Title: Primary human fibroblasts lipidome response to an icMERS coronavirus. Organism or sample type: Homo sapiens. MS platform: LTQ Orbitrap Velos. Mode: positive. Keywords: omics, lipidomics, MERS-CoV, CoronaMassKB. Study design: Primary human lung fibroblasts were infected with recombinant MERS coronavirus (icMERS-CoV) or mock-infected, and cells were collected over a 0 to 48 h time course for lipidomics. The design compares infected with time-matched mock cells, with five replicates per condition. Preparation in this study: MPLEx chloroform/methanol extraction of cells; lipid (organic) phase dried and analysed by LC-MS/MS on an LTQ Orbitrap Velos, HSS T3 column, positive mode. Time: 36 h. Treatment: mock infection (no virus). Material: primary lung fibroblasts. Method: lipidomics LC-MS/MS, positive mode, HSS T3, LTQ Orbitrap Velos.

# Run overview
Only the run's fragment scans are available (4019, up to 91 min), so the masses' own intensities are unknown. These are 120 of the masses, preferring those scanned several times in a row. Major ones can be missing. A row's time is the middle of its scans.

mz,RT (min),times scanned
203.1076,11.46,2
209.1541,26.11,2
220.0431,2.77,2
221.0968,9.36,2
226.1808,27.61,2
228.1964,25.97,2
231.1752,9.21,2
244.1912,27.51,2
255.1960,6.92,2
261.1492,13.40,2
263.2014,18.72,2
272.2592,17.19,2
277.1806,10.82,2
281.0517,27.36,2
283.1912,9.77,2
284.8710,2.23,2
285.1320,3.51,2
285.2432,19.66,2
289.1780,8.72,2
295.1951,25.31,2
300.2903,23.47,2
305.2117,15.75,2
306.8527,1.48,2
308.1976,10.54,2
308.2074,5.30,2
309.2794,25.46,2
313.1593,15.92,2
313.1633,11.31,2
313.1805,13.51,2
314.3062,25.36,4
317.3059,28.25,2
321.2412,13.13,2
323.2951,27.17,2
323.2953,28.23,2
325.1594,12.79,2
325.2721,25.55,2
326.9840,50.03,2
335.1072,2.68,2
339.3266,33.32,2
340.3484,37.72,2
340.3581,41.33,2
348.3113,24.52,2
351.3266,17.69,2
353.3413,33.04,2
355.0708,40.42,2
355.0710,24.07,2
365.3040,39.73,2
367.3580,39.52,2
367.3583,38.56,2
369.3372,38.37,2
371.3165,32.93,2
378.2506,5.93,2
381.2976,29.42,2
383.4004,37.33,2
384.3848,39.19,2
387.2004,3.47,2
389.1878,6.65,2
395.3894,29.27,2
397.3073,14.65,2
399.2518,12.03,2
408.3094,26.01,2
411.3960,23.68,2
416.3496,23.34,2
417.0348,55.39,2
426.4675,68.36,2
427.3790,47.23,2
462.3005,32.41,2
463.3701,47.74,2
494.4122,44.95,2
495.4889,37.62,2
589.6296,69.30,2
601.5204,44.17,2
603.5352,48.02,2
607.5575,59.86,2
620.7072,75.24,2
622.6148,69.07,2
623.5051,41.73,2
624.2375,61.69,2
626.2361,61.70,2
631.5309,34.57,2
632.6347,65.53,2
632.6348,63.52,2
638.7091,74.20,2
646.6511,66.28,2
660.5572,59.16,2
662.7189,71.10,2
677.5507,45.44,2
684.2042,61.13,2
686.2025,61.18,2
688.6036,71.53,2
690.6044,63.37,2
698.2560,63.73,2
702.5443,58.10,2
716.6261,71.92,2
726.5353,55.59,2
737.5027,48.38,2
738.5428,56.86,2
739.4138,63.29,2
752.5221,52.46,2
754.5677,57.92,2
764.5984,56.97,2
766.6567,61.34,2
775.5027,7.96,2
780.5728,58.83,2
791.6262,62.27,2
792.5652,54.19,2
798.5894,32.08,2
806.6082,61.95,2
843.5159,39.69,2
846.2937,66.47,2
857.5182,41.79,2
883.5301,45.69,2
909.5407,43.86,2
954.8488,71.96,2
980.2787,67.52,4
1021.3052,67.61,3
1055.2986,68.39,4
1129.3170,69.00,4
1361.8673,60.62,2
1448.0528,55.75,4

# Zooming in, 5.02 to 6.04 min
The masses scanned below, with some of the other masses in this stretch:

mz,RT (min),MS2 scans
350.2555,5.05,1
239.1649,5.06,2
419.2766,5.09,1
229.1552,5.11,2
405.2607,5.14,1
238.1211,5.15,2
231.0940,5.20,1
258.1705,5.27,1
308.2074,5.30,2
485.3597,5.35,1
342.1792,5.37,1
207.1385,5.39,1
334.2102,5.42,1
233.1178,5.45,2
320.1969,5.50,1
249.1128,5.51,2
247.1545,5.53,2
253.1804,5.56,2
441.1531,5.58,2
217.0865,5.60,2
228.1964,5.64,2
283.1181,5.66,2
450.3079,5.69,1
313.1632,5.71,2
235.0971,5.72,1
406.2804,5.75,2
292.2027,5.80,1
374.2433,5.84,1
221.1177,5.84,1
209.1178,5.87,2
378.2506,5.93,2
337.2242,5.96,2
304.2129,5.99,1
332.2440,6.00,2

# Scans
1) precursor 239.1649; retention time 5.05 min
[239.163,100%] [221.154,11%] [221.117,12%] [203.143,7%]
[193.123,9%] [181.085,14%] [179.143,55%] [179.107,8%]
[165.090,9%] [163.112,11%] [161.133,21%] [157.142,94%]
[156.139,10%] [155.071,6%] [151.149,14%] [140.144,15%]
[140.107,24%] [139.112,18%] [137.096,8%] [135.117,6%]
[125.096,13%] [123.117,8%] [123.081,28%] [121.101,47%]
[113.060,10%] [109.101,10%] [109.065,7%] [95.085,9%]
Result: Neutral losses: H2O to 221.154, C2H4O2 to 179.143. Small ions: 161.133 C12H17+, 151.149 C11H19+, 139.112 C9H15O+, 123.081 C8H11O+, 121.101 C9H13+.

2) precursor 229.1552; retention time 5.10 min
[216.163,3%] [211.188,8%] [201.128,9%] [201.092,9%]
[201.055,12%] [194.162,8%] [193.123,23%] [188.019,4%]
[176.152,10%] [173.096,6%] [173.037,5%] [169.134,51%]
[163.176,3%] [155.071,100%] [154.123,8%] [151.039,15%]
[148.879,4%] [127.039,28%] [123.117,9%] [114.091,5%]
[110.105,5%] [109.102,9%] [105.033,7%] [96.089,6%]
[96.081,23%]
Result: Tentative composition C11H21N2O3+. A better scan would help confirm this.

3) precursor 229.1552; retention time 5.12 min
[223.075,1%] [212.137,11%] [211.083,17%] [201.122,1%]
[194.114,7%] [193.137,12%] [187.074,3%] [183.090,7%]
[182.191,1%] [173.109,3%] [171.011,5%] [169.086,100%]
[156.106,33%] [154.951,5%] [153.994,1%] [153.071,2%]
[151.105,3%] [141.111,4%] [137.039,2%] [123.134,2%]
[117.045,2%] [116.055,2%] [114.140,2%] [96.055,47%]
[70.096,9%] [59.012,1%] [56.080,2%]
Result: Tentative composition C11H21N2O3+. A better scan would help confirm this.

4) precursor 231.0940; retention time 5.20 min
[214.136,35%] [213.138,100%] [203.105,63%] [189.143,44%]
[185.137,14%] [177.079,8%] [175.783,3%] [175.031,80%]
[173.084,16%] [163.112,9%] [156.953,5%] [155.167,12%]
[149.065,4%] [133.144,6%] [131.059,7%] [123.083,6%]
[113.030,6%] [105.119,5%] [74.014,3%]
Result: Neutral losses: C4H8 to 175.031.

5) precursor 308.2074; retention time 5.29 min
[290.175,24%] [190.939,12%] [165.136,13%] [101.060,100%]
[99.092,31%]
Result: Tentative composition C14H30NO6+.

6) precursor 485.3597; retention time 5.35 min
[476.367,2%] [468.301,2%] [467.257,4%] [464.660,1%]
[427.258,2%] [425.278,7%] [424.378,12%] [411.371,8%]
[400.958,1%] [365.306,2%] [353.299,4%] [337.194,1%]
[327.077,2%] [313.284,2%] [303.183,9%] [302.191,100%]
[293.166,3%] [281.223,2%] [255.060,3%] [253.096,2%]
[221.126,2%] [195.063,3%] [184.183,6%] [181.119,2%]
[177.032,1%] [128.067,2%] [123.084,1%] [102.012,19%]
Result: Ion formula C26H49N2O6+; adduct and structure open. A better scan would help confirm this. Much of the strong signal is not assigned to this ion.

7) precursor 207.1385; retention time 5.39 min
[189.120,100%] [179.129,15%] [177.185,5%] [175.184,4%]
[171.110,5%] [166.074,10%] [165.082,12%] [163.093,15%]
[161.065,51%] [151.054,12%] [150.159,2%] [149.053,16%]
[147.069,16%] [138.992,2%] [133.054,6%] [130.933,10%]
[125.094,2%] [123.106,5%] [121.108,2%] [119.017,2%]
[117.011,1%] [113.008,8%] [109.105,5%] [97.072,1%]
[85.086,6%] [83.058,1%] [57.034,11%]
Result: Ion formula C13H19O2+; adduct and structure open. A better scan would help confirm this. Much of the strong signal is not assigned to this ion.

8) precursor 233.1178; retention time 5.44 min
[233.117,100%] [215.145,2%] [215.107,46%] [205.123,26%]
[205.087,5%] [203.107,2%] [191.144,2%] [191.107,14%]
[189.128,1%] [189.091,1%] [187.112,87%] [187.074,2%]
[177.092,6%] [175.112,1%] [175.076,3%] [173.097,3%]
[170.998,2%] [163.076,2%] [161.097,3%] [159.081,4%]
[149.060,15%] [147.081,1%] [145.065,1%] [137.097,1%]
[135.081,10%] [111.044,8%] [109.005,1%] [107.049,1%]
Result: Likely formula C14H16O3 ([M+H]+, ion C14H17O3+).

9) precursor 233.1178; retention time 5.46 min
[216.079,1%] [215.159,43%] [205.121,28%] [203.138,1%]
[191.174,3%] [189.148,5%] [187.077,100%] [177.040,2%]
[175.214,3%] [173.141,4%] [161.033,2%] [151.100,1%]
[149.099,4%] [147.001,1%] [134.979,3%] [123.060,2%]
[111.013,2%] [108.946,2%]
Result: Ion formula C14H17O3+; adduct and structure open. A better scan would help confirm this.

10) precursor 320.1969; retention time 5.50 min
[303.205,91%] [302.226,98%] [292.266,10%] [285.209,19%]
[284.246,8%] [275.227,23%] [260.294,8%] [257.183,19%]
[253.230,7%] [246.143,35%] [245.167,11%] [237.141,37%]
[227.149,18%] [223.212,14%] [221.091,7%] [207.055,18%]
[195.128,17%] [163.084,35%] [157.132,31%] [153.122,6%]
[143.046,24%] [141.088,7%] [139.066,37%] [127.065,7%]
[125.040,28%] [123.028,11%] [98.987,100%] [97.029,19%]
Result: Small ions: 143.046 C5H7N2O3+, 97.029 C5H5O2+.

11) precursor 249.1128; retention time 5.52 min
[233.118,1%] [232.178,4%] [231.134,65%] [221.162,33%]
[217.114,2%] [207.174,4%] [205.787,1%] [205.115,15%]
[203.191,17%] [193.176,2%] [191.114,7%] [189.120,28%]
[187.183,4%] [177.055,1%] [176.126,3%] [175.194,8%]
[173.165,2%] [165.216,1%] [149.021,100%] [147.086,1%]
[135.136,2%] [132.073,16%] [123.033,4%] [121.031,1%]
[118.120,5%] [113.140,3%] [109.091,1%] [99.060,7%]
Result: Ion formula C14H17O4+; adduct and structure open. A better scan would help confirm this. Much of the strong signal is not assigned to this ion.

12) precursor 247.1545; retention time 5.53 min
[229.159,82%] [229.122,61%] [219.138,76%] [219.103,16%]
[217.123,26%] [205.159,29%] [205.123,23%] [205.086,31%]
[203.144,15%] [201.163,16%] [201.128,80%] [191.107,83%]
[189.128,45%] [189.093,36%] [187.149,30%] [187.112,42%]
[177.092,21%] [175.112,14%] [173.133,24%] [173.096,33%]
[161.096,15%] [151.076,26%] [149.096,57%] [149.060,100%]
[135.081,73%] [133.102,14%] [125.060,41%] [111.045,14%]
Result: Tentative composition C12H23O5+. The call may need more than this one scan.

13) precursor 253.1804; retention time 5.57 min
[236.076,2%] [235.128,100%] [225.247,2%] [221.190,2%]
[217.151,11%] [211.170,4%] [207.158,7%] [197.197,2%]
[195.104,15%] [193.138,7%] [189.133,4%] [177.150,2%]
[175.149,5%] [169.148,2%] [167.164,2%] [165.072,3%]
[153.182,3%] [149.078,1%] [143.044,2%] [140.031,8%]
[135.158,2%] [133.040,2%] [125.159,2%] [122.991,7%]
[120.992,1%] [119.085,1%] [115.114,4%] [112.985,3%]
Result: Tentative composition C15H25O3+. Much of the strong signal is not assigned to this ion.

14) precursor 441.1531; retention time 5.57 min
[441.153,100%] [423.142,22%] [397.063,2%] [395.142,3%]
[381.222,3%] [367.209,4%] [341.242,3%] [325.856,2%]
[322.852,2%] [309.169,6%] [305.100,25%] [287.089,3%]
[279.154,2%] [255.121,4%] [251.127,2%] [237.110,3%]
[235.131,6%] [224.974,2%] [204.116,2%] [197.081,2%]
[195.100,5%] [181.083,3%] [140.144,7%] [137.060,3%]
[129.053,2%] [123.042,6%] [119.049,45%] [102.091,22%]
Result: Likely formula C22H26O8 ([M+Na]+, ion C22H26NaO8+). Class: Benzene and substituted derivatives.
Chance of each structure for C22H26O8 [M+Na]+:
- Cc1ccc(C(=O)OCC(O)C(O)C(O)C(O)COC(=O)c2ccc(C)cc2)cc1 (in silico): 0.13
- O=C(Cc1ccccc1)OCC(O)C(O)C(O)C(O)COC(=O)Cc1ccccc1: 0.03
- not listed: 0.84

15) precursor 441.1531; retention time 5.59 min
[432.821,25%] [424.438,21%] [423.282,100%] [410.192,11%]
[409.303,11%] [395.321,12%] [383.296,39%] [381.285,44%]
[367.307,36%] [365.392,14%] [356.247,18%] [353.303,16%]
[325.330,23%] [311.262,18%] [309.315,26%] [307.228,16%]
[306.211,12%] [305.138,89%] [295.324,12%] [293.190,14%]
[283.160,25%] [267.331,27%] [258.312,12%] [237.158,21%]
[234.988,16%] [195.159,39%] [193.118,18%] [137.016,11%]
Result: Tentative composition C22H26NaO8+. Much of the strong signal is not assigned to this ion.

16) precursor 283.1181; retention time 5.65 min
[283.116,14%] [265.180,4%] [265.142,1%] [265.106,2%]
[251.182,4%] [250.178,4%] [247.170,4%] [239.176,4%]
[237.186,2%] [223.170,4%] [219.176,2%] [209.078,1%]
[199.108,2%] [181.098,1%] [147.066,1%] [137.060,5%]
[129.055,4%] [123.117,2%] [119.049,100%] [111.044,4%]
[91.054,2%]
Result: Likely formula C14H18O6 ([M+H]+, ion C14H19O6+).

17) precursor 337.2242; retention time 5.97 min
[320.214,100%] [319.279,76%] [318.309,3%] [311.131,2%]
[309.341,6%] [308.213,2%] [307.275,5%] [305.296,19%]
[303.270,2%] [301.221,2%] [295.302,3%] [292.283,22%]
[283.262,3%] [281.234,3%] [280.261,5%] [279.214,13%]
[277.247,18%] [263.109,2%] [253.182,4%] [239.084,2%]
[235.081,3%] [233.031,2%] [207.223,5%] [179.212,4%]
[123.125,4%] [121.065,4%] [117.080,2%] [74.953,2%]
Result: Tentative composition C17H29N4O3+. A better scan would help confirm this. Much of the strong signal is not assigned to this ion.

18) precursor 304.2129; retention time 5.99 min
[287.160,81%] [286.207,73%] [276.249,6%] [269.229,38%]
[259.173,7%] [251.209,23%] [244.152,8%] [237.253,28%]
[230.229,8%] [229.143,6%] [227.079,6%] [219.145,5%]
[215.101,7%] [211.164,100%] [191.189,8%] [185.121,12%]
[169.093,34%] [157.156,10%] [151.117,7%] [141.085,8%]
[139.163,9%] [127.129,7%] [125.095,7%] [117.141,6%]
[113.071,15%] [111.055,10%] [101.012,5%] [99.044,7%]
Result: Small ions: 113.071 C5H9N2O+, 111.055 C5H7N2O+, 99.044 C5H7O2+.

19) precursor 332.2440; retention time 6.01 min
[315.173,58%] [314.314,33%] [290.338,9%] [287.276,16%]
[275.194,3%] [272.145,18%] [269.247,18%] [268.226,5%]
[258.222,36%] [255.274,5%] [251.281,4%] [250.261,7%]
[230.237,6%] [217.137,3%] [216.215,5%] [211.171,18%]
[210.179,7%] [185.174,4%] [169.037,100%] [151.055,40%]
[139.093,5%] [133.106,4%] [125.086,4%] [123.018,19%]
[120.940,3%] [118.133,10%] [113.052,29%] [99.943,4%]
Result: Tentative composition C17H34NO5+. Much of the strong signal is not assigned to this ion.

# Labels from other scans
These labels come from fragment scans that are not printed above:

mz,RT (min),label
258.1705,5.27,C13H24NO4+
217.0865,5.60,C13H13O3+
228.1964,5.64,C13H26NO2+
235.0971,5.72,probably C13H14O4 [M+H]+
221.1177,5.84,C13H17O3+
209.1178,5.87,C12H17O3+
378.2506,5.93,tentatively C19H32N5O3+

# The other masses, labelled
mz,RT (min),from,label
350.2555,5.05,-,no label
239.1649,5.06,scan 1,no label
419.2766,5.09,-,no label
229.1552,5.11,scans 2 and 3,tentatively C11H21N2O3+
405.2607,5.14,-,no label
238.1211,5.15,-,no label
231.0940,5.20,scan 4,no label
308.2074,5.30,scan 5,tentatively C14H30NO6+
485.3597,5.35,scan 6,probably C26H49N2O6+ (the spectrum may be mixed)
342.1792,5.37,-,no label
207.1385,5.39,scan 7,probably C13H19O2+ (the spectrum may be mixed)
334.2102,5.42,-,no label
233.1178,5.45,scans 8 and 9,probably C14H16O3 [M+H]+
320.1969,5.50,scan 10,no label
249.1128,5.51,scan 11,probably C14H17O4+ (the spectrum may be mixed)
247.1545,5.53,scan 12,tentatively C12H23O5+
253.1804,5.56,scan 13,tentatively C15H25O3+ (the spectrum may be mixed)
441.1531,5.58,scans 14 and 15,probably C22H26O8 [M+Na]+
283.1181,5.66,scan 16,probably C14H18O6 [M+H]+
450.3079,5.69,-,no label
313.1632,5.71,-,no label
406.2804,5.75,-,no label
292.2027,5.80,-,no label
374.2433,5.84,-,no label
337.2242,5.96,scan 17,tentatively C17H29N4O3+ (the spectrum may be mixed)
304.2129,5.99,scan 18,no label
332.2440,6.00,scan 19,tentatively C17H34NO5+ (the spectrum may be mixed)